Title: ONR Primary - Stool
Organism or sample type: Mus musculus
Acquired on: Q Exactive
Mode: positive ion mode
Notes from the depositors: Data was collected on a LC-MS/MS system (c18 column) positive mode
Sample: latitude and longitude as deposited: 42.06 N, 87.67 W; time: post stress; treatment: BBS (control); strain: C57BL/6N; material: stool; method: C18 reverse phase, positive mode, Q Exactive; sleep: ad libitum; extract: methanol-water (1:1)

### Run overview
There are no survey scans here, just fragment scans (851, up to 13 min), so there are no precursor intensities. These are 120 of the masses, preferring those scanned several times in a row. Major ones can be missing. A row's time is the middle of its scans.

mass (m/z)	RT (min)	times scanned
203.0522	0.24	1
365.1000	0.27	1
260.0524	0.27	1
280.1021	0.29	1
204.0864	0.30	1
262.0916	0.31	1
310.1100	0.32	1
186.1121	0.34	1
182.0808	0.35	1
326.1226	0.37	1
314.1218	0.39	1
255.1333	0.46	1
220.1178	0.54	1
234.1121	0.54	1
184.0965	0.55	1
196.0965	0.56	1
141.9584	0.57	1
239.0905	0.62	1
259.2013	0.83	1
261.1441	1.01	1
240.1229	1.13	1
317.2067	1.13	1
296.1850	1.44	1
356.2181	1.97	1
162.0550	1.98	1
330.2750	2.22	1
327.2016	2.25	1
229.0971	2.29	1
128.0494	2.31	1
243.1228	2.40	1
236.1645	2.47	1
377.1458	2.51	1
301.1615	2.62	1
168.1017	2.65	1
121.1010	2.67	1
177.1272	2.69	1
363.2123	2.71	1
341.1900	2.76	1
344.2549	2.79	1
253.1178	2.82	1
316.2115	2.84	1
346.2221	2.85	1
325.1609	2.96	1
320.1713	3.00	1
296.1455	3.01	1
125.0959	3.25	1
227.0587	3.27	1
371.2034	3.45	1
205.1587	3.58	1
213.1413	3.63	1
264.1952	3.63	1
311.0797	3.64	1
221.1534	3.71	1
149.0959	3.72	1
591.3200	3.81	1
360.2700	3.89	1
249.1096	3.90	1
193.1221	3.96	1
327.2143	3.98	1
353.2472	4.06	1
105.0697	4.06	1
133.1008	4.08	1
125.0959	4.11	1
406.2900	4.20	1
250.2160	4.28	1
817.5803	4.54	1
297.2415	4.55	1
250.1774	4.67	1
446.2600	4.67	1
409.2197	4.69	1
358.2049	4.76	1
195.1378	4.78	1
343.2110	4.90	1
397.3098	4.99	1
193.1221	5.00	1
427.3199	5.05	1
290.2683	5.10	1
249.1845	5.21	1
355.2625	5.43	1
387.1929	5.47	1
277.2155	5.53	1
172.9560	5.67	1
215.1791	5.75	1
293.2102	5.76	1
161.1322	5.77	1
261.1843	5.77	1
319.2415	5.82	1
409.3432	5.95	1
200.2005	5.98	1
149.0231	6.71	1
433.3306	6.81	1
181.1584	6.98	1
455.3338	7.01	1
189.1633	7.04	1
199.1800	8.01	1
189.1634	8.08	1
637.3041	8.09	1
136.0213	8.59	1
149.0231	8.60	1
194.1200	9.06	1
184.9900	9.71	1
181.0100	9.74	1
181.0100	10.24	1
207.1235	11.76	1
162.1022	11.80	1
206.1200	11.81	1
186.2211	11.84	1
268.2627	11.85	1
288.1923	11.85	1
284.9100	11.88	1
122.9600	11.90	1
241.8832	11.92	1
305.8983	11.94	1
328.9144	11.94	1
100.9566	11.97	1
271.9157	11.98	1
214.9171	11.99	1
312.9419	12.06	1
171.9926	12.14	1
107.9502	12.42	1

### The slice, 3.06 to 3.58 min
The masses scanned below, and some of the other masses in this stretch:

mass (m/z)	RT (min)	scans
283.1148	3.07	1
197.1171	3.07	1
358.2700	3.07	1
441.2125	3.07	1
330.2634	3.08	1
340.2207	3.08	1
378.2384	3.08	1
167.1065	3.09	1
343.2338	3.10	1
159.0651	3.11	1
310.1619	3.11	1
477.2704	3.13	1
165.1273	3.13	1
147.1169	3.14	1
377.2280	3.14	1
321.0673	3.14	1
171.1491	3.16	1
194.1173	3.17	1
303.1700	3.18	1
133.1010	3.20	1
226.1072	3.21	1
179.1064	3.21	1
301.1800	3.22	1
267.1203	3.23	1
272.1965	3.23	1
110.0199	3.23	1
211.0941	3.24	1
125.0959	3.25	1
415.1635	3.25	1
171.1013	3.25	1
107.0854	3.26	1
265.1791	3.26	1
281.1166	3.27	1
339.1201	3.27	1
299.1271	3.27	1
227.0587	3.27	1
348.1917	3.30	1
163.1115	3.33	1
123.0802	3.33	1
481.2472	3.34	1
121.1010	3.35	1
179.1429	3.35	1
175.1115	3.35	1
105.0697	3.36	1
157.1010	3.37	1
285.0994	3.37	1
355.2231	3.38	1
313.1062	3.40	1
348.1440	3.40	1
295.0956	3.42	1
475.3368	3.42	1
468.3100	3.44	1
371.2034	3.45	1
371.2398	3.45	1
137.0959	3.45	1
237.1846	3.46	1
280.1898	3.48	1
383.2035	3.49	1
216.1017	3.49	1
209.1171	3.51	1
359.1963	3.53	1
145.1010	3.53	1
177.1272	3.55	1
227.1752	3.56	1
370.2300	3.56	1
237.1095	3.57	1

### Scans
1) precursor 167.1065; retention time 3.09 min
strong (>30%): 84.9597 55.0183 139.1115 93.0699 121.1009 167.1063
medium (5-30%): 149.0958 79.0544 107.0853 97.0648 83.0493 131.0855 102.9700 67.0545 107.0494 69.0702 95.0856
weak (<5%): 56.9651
Ion formula C10H15O2+; adduct and structure open.
Assigned peaks: m/z 55.0183 C3H3O+ | m/z 67.0545 C5H7+ | m/z 69.0702 C5H9+ | m/z 79.0544 C6H7+ | m/z 83.0493 C5H7O+ | m/z 93.0699 C7H9+ | m/z 95.0856 C7H11+ | m/z 97.0648 C6H9O+ | m/z 107.0494 C7H7O+ | m/z 107.0853 C8H11+ | m/z 121.1009 C9H13+ | m/z 131.0855 C10H11+ | m/z 139.1115 C9H15O+ | m/z 149.0958 C10H13O+ | m/z 167.1063 C10H15O2+ (precursor)

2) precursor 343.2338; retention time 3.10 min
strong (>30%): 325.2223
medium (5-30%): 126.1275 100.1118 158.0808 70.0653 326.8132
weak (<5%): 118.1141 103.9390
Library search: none. Candidate ion formulas, none certain: C16H31N4O4+ 0.84. Top candidate: [M+H]+ of C16H30N4O4. Assuming C16H31N4O4+: fragment formulas: 325.2223 C16H29N4O3+, 158.0808 C7H12NO3+, 126.1275 C8H16N+, 100.1118 C6H14N+, 70.0653 C4H8N+. Neutral losses: H2O to 325.2223.

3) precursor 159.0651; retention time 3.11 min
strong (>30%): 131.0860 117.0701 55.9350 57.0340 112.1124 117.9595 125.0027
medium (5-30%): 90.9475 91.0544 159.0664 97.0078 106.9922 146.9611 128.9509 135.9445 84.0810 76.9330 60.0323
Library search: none. Formula: undetermined. Fragments with one fitting formula: 91.0544 C7H7+. Often a marker: 91.0544 (benzyl or tropylium); isomers are possible.

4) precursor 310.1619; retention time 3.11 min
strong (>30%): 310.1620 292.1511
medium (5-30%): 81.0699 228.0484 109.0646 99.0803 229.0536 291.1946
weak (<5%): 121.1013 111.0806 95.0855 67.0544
Likely formula C14H25NO5 ([M+Na]+, ion C14H25NNaO5+). Another ion of the same compound would help confirm this.
Assigned peaks: m/z 67.0544 C5H7+ | m/z 81.0699 C6H9+ | m/z 95.0855 C7H11+ | m/z 99.0803 C6H11O+ | m/z 109.0646 C7H9O+ | m/z 111.0806 C7H11O+ | m/z 121.1013 C9H13+ | m/z 292.1511 C14H23NNaO4+ | m/z 310.1620 C14H25NNaO5+ (precursor)

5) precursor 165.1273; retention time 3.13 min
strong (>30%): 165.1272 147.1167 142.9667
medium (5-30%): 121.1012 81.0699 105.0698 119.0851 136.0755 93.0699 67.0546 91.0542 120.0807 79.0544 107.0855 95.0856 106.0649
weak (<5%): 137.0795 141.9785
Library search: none. Formula: undetermined. Neutral losses: H2O to 147.1167, C2H6O to 119.0851. Fragments with one fitting formula: 147.1167 C11H15+, 121.1012 C9H13+, 120.0807 C8H10N+, 119.0851 C9H11+, 107.0855 C8H11+, 106.0649 C7H8N+, 105.0698 C8H9+, 95.0856 C7H11+, 93.0699 C7H9+, 91.0542 C7H7+, 81.0699 C6H9+, 79.0544 C6H7+, 67.0546 C5H7+. Often a marker: 120.0807 (phenylalanine immonium), 91.0542 (benzyl or tropylium); isomers are possible.

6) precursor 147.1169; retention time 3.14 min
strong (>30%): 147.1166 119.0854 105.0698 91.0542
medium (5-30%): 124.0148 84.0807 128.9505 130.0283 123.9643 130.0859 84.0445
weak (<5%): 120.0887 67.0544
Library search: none. Formula: undetermined. Neutral losses: C2H4 to 119.0854, C3H6 to 105.0698, C4H8 to 91.0542. Fragments with one fitting formula: 119.0854 C9H11+, 105.0698 C8H9+, 91.0542 C7H7+. Often a marker: 91.0542 (benzyl or tropylium); isomers are possible.

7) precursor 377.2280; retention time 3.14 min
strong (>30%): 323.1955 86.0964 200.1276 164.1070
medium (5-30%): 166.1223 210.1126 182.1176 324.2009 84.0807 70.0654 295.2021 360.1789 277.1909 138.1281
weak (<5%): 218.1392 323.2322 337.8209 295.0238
Likely formula C17H32N2O7 ([M+H]+, ion C17H33N2O7+).
Assigned peaks: m/z 70.0654 C4H8N+ | m/z 84.0807 C5H10N+ | m/z 86.0964 C5H12N+ | m/z 138.1281 C9H16N+ | m/z 164.1070 C10H14NO+ | m/z 166.1223 C10H16NO+ | m/z 182.1176 C10H16NO2+ | m/z 200.1276 C10H18NO3+ | m/z 218.1392 C10H20NO4+ | m/z 277.1909 C16H25N2O2+ | m/z 295.2021 C16H27N2O3+ | m/z 323.1955 C17H27N2O4+

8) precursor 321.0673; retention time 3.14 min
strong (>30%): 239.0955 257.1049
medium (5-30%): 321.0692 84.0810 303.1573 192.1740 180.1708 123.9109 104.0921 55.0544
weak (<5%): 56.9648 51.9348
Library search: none. Formula: undetermined. Fragments with one fitting formula: 84.0810 C5H10N+, 55.0544 C4H7+.

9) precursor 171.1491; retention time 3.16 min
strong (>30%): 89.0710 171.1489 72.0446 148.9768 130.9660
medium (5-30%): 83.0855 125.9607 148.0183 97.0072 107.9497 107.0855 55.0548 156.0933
[M+H]+ of C9H18N2O; best candidate, uncertain: 3-Cyclohexyl-1,1-dimethylurea, CN(C)C(=O)NC1CCCCC1.
Structure candidates for C9H18N2O [M+H]+, most likely first: 59% 3-Cyclohexyl-1,1-dimethylurea, CN(C)C(=O)NC1CCCCC1 | 41% not listed
Assigned peaks: m/z 55.0548 C4H7+ | m/z 72.0446 C3H6NO+ | m/z 83.0855 C6H11+ | m/z 89.0710 C3H9N2O+ | m/z 107.0855 C8H11+ | m/z 171.1489 C9H19N2O+ (precursor)

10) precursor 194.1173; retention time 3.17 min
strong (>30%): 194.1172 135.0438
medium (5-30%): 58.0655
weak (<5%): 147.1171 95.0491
[M]+ of C11H16NO2; a weak lead is (4-carboxyphenyl)methyl-trimethylazanium, C[N+](C)(C)Cc1ccc(C(=O)O)cc1 or something close to it.
Structure candidates for C11H16NO2 [M]+, most likely first: 49% (4-carboxyphenyl)methyl-trimethylazanium, C[N+](C)(C)Cc1ccc(C(=O)O)cc1 | 6% (3-carboxyphenyl)methyl-trimethylazanium, C[N+](C)(C)Cc1cccc(C(=O)O)c1 | 45% not listed
Assigned peaks: m/z 58.0655 C3H8N+ | m/z 95.0491 C6H7O+ | m/z 135.0438 C8H7O2+ | m/z 194.1172 C11H16NO2+ (precursor)

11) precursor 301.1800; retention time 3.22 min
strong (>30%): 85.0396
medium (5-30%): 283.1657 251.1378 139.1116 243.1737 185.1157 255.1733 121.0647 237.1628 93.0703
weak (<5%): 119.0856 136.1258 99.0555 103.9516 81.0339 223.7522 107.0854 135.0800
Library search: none. Formula: undetermined. Fragments with one fitting formula: 139.1116 C9H15O+, 121.0647 C8H9O+, 93.0703 C7H9+, 85.0396 C3H5N2O+.

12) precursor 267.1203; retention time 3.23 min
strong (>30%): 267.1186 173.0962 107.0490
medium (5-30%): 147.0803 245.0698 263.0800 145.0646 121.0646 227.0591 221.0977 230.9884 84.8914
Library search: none. Formula: undetermined.

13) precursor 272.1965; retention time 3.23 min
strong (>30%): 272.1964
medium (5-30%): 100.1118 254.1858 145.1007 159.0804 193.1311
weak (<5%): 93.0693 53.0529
Best ion formula, uncertain: C13H26N3O3+. A better scan would help confirm this.
Assigned peaks: m/z 93.0693 C7H9+ | m/z 100.1118 C6H14N+ | m/z 145.1007 C11H13+ | m/z 254.1858 C13H24N3O2+ | m/z 272.1964 C13H26N3O3+ (precursor)

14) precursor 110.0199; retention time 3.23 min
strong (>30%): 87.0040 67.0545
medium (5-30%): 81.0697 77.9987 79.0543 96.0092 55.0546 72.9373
Reads as inorganic or metal-containing ion. A better scan would help confirm this.

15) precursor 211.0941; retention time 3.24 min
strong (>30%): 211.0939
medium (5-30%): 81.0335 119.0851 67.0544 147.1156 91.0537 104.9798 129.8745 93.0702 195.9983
Likely formula C9H16O4 ([M+Na]+, ion C9H16NaO4+). A better scan would help confirm this.
Assigned peaks: m/z 67.0544 C5H7+ | m/z 81.0335 C5H5O+ | m/z 91.0537 C7H7+ | m/z 93.0702 C7H9+ | m/z 119.0851 C9H11+ | m/z 211.0939 C9H16NaO4+ (precursor)

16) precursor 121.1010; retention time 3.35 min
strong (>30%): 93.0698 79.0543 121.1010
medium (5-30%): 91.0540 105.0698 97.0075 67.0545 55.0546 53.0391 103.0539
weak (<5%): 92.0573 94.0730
Ion formula C9H13+; adduct and structure open.
Assigned peaks: m/z 53.0391 C4H5+ | m/z 55.0546 C4H7+ | m/z 67.0545 C5H7+ | m/z 79.0543 C6H7+ | m/z 91.0540 C7H7+ | m/z 93.0698 C7H9+ | m/z 105.0698 C8H9+ | m/z 121.1010 C9H13+ (precursor)

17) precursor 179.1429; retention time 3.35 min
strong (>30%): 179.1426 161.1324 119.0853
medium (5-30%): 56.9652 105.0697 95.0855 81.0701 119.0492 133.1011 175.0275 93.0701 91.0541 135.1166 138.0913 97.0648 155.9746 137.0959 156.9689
Ion formula C12H19O+; adduct and structure open.
Assigned peaks: m/z 81.0701 C6H9+ | m/z 91.0541 C7H7+ | m/z 93.0701 C7H9+ | m/z 95.0855 C7H11+ | m/z 97.0648 C6H9O+ | m/z 105.0697 C8H9+ | m/z 119.0853 C9H11+ | m/z 133.1011 C10H13+ | m/z 135.1166 C10H15+ | m/z 137.0959 C9H13O+ | m/z 161.1324 C12H17+ | m/z 179.1426 C12H19O+ (precursor)

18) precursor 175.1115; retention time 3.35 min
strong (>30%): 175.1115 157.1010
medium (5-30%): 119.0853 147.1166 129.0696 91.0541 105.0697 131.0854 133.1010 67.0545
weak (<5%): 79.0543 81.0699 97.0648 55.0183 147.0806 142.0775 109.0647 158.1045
Ion formula C12H15O+; adduct and structure open.
Assigned peaks: m/z 55.0183 C3H3O+ | m/z 67.0545 C5H7+ | m/z 79.0543 C6H7+ | m/z 81.0699 C6H9+ | m/z 91.0541 C7H7+ | m/z 97.0648 C6H9O+ | m/z 105.0697 C8H9+ | m/z 109.0647 C7H9O+ | m/z 119.0853 C9H11+ | m/z 129.0696 C10H9+ | m/z 131.0854 C10H11+ | m/z 133.1010 C10H13+ | m/z 147.0806 C10H11O+ | m/z 147.1166 C11H15+ | m/z 157.1010 C12H13+ | m/z 175.1115 C12H15O+ (precursor)

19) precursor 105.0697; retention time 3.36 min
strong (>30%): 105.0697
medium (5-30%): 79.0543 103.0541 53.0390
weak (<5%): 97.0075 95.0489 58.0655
Ion formula C8H9+; adduct and structure open.
Assigned peaks: m/z 53.0390 C4H5+ | m/z 79.0543 C6H7+ | m/z 105.0697 C8H9+ (precursor)

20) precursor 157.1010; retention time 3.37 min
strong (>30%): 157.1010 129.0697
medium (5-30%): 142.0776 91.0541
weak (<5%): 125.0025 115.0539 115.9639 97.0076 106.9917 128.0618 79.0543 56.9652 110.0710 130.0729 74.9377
Ion formula C12H13+; adduct and structure open.
Assigned peaks: m/z 79.0543 C6H7+ | m/z 91.0541 C7H7+ | m/z 115.0539 C9H7+ | m/z 129.0697 C10H9+ | m/z 142.0776 C11H10+• | m/z 157.1010 C12H13+ (precursor)

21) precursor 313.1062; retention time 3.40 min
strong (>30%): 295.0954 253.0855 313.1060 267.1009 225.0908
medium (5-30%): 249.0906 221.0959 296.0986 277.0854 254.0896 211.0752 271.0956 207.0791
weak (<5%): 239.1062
Likely formula C18H16O5 ([M+H]+, ion C18H17O5+).
Assigned peaks: m/z 211.0752 C14H11O2+ | m/z 221.0959 C16H13O+ | m/z 225.0908 C15H13O2+ | m/z 239.1062 C16H15O2+ | m/z 249.0906 C17H13O2+ | m/z 253.0855 C16H13O3+ | m/z 267.1009 C17H15O3+ | m/z 271.0956 C16H15O4+ | m/z 277.0854 C18H13O3+ | m/z 295.0954 C18H15O4+ | m/z 313.1060 C18H17O5+ (precursor)

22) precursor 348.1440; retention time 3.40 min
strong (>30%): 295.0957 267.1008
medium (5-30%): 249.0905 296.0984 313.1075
Likely formula C18H18O6 ([M+NH4]+, ion C18H22NO6+).
Assigned peaks: m/z 249.0905 C17H13O2+ | m/z 267.1008 C17H15O3+ | m/z 295.0957 C18H15O4+ | m/z 313.1075 C18H17O5+

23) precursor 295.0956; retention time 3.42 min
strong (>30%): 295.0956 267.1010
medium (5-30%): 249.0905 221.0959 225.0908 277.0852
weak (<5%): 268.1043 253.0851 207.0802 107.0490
Appears at about the same time as scan 21, and together they fit one molecule, C18H16O5, as [M+H]+ there and [M+H-H2O]+ here. The ion is then C18H15O4+.
Assigned peaks: m/z 107.0490 C7H7O+ | m/z 207.0802 C15H11O+ | m/z 221.0959 C16H13O+ | m/z 225.0908 C15H13O2+ | m/z 249.0905 C17H13O2+ | m/z 253.0851 C16H13O3+ | m/z 267.1010 C17H15O3+ | m/z 277.0852 C18H13O3+ | m/z 295.0956 C18H15O4+ (precursor)

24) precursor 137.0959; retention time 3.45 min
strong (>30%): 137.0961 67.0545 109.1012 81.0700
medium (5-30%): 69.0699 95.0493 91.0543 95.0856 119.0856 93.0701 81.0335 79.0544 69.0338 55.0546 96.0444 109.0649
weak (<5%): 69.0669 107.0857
Ion formula C9H13O+; adduct and structure open.
Assigned peaks: m/z 55.0546 C4H7+ | m/z 67.0545 C5H7+ | m/z 69.0338 C4H5O+ | m/z 69.0699 C5H9+ | m/z 79.0544 C6H7+ | m/z 81.0335 C5H5O+ | m/z 81.0700 C6H9+ | m/z 91.0543 C7H7+ | m/z 93.0701 C7H9+ | m/z 95.0493 C6H7O+ | m/z 95.0856 C7H11+ | m/z 107.0857 C8H11+ | m/z 109.0649 C7H9O+ | m/z 109.1012 C8H13+ | m/z 119.0856 C9H11+ | m/z 137.0961 C9H13O+ (precursor)

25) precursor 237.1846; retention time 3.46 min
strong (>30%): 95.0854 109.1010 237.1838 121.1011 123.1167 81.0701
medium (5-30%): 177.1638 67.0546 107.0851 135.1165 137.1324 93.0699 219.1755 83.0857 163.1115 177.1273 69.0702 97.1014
Likely formula C15H24O2 ([M+H]+, ion C15H25O2+).
Assigned peaks: m/z 67.0546 C5H7+ | m/z 69.0702 C5H9+ | m/z 81.0701 C6H9+ | m/z 83.0857 C6H11+ | m/z 93.0699 C7H9+ | m/z 95.0854 C7H11+ | m/z 97.1014 C7H13+ | m/z 107.0851 C8H11+ | m/z 109.1010 C8H13+ | m/z 121.1011 C9H13+ | m/z 123.1167 C9H15+ | m/z 135.1165 C10H15+ | m/z 137.1324 C10H17+ | m/z 163.1115 C11H15O+ | m/z 177.1273 C12H17O+ | m/z 177.1638 C13H21+ | m/z 237.1838 C15H25O2+ (precursor)

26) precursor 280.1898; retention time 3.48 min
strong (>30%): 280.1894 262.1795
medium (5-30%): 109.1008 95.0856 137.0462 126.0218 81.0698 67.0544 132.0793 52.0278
Ion formula C16H26NO3+; adduct and structure open.
Structure candidates for C16H25NO3 [M+H]+, most likely first: 7% CC1CC2CC(=O)C3CCCN4CCC(O)C2(O)C34C1 | 4% CC1CC2CC34C(O)CCCN3CCCC2(O)C(=O)C14 | 3% Pyreudione E, CCCCCCCC(O)=C1C(=O)C2CCCCN2C1=O | 86% not listed
Assigned peaks: m/z 67.0544 C5H7+ | m/z 81.0698 C6H9+ | m/z 95.0856 C7H11+ | m/z 109.1008 C8H13+ | m/z 137.0462 C7H7NO2+• | m/z 262.1795 C16H24NO2+ | m/z 280.1894 C16H26NO3+ (precursor)

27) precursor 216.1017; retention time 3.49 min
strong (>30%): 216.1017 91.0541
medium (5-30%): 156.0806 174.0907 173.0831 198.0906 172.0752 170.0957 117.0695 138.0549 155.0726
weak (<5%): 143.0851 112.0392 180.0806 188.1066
Ion formula C13H14NO2+; adduct and structure open.
Assigned peaks: m/z 91.0541 C7H7+ | m/z 112.0392 C5H6NO2+ | m/z 117.0695 C9H9+ | m/z 138.0549 C7H8NO2+ | m/z 143.0851 C11H11+ | m/z 156.0806 C11H10N+ | m/z 170.0957 C12H12N+ | m/z 172.0752 C11H10NO+ | m/z 173.0831 C11H11NO+• | m/z 174.0907 C11H12NO+ | m/z 180.0806 C13H10N+ | m/z 188.1066 C12H14NO+ | m/z 198.0906 C13H12NO+ | m/z 216.1017 C13H14NO2+ (precursor)

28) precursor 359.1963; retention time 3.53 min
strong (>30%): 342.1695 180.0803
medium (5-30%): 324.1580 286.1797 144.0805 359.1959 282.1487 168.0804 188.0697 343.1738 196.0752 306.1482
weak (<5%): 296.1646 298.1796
Likely formula C20H26N2O4 ([M+H]+, ion C20H27N2O4+).
Structure candidates for C20H26N2O4 [M+H]+, most likely first: 17% O=C(O)CCCCCCCC1NC(C(=O)O)Cc2c1[nH]c1ccccc21 (in silico) | 83% not listed
Assigned peaks: m/z 144.0805 C10H10N+ | m/z 168.0804 C12H10N+ | m/z 180.0803 C13H10N+ | m/z 188.0697 C11H10NO2+ | m/z 196.0752 C13H10NO+ | m/z 282.1487 C18H20NO2+ | m/z 286.1797 C18H24NO2+ | m/z 296.1646 C19H22NO2+ | m/z 298.1796 C19H24NO2+ | m/z 306.1482 C20H20NO2+ | m/z 324.1580 C20H22NO3+ | m/z 342.1695 C20H24NO4+ | m/z 359.1959 C20H27N2O4+ (precursor)

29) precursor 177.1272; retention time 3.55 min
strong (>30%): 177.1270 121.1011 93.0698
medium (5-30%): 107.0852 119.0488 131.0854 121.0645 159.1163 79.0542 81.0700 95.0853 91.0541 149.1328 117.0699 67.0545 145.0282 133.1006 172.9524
Ion formula C12H17O+; adduct and structure open.
Assigned peaks: m/z 67.0545 C5H7+ | m/z 79.0542 C6H7+ | m/z 81.0700 C6H9+ | m/z 91.0541 C7H7+ | m/z 93.0698 C7H9+ | m/z 95.0853 C7H11+ | m/z 107.0852 C8H11+ | m/z 117.0699 C9H9+ | m/z 119.0488 C8H7O+ | m/z 121.0645 C8H9O+ | m/z 121.1011 C9H13+ | m/z 131.0854 C10H11+ | m/z 133.1006 C10H13+ | m/z 149.1328 C11H17+ | m/z 159.1163 C12H15+ | m/z 177.1270 C12H17O+ (precursor)

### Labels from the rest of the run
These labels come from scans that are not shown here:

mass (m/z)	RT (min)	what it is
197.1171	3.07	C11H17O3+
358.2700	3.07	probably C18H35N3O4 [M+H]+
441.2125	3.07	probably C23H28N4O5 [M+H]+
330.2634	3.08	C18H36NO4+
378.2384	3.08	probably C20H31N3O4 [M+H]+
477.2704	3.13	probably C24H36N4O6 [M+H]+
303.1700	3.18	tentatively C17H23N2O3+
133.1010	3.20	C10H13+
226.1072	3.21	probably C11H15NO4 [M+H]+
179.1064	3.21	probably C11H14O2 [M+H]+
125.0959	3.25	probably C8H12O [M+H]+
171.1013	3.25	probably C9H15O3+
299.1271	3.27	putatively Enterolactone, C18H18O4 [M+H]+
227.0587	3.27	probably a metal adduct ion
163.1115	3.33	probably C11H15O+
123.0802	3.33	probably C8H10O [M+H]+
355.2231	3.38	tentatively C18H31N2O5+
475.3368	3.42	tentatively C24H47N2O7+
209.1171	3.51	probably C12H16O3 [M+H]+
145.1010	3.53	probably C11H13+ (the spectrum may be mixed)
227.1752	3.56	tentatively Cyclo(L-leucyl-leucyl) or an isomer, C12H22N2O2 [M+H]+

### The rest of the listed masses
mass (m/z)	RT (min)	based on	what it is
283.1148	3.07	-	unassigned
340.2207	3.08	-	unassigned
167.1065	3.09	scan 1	C10H15O2+
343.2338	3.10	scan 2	unassigned
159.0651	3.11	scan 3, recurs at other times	unassigned (perhaps background, or a peak's tail)
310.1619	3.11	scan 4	probably C14H25NO5 [M+Na]+
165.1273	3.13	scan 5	unassigned
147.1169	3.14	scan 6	unassigned
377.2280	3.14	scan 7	probably C17H32N2O7 [M+H]+
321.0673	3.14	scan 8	unassigned
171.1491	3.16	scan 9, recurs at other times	tentatively 3-Cyclohexyl-1,1-dimethylurea, C9H18N2O [M+H]+ (perhaps background, or a peak's tail)
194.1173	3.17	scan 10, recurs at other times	tentatively (4-carboxyphenyl)methyl-trimethylazanium or an isomer, C11H16NO2 [M]+, usually a lab contaminant (perhaps background, or a peak's tail)
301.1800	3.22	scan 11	unassigned
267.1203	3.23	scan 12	unassigned
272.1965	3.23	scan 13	tentatively C13H26N3O3+
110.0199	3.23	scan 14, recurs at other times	probably an inorganic or metal-containing ion (perhaps background, or a peak's tail)
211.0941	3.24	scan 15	probably C9H16O4 [M+Na]+
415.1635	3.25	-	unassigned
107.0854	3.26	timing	probably [M+H-H2O]+ of the molecule that gives 125.0959 (C8H12O)
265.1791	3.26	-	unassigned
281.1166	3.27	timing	probably [M+H-H2O]+ of the molecule that gives 299.1271 (putatively Enterolactone)
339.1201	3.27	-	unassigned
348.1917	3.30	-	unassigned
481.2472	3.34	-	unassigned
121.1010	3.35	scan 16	C9H13+
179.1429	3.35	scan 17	C12H19O+
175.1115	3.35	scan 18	C12H15O+
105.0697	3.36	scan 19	C8H9+
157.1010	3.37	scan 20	C12H13+
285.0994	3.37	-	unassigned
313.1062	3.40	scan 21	probably C18H16O5 [M+H]+
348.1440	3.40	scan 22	probably C18H18O6 [M+NH4]+
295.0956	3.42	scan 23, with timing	probably [M+H-H2O]+ of the molecule that gives 313.1062 (C18H16O5)
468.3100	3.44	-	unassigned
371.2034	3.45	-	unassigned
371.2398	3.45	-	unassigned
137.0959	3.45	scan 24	C9H13O+
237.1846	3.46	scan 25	probably C15H24O2 [M+H]+
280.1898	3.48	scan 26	C16H26NO3+
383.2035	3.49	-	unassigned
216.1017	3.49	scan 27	C13H14NO2+
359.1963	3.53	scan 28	probably C20H26N2O4 [M+H]+
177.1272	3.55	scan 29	C12H17O+
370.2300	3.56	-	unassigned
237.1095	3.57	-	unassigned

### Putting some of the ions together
- At 3.25 min, 2 masses probably come from one molecule, C8H12O: 125.0959 [M+H]+ and 107.0854 [M+H-H2O]+.
- At 3.27 min, 2 masses probably come from one molecule, putatively Enterolactone (C18H18O4): 299.1271 [M+H]+ and 281.1166 [M+H-H2O]+.
- At 3.40 min, 2 masses probably come from one molecule, C18H16O5: 313.1062 [M+H]+ and 295.0956 [M+H-H2O]+.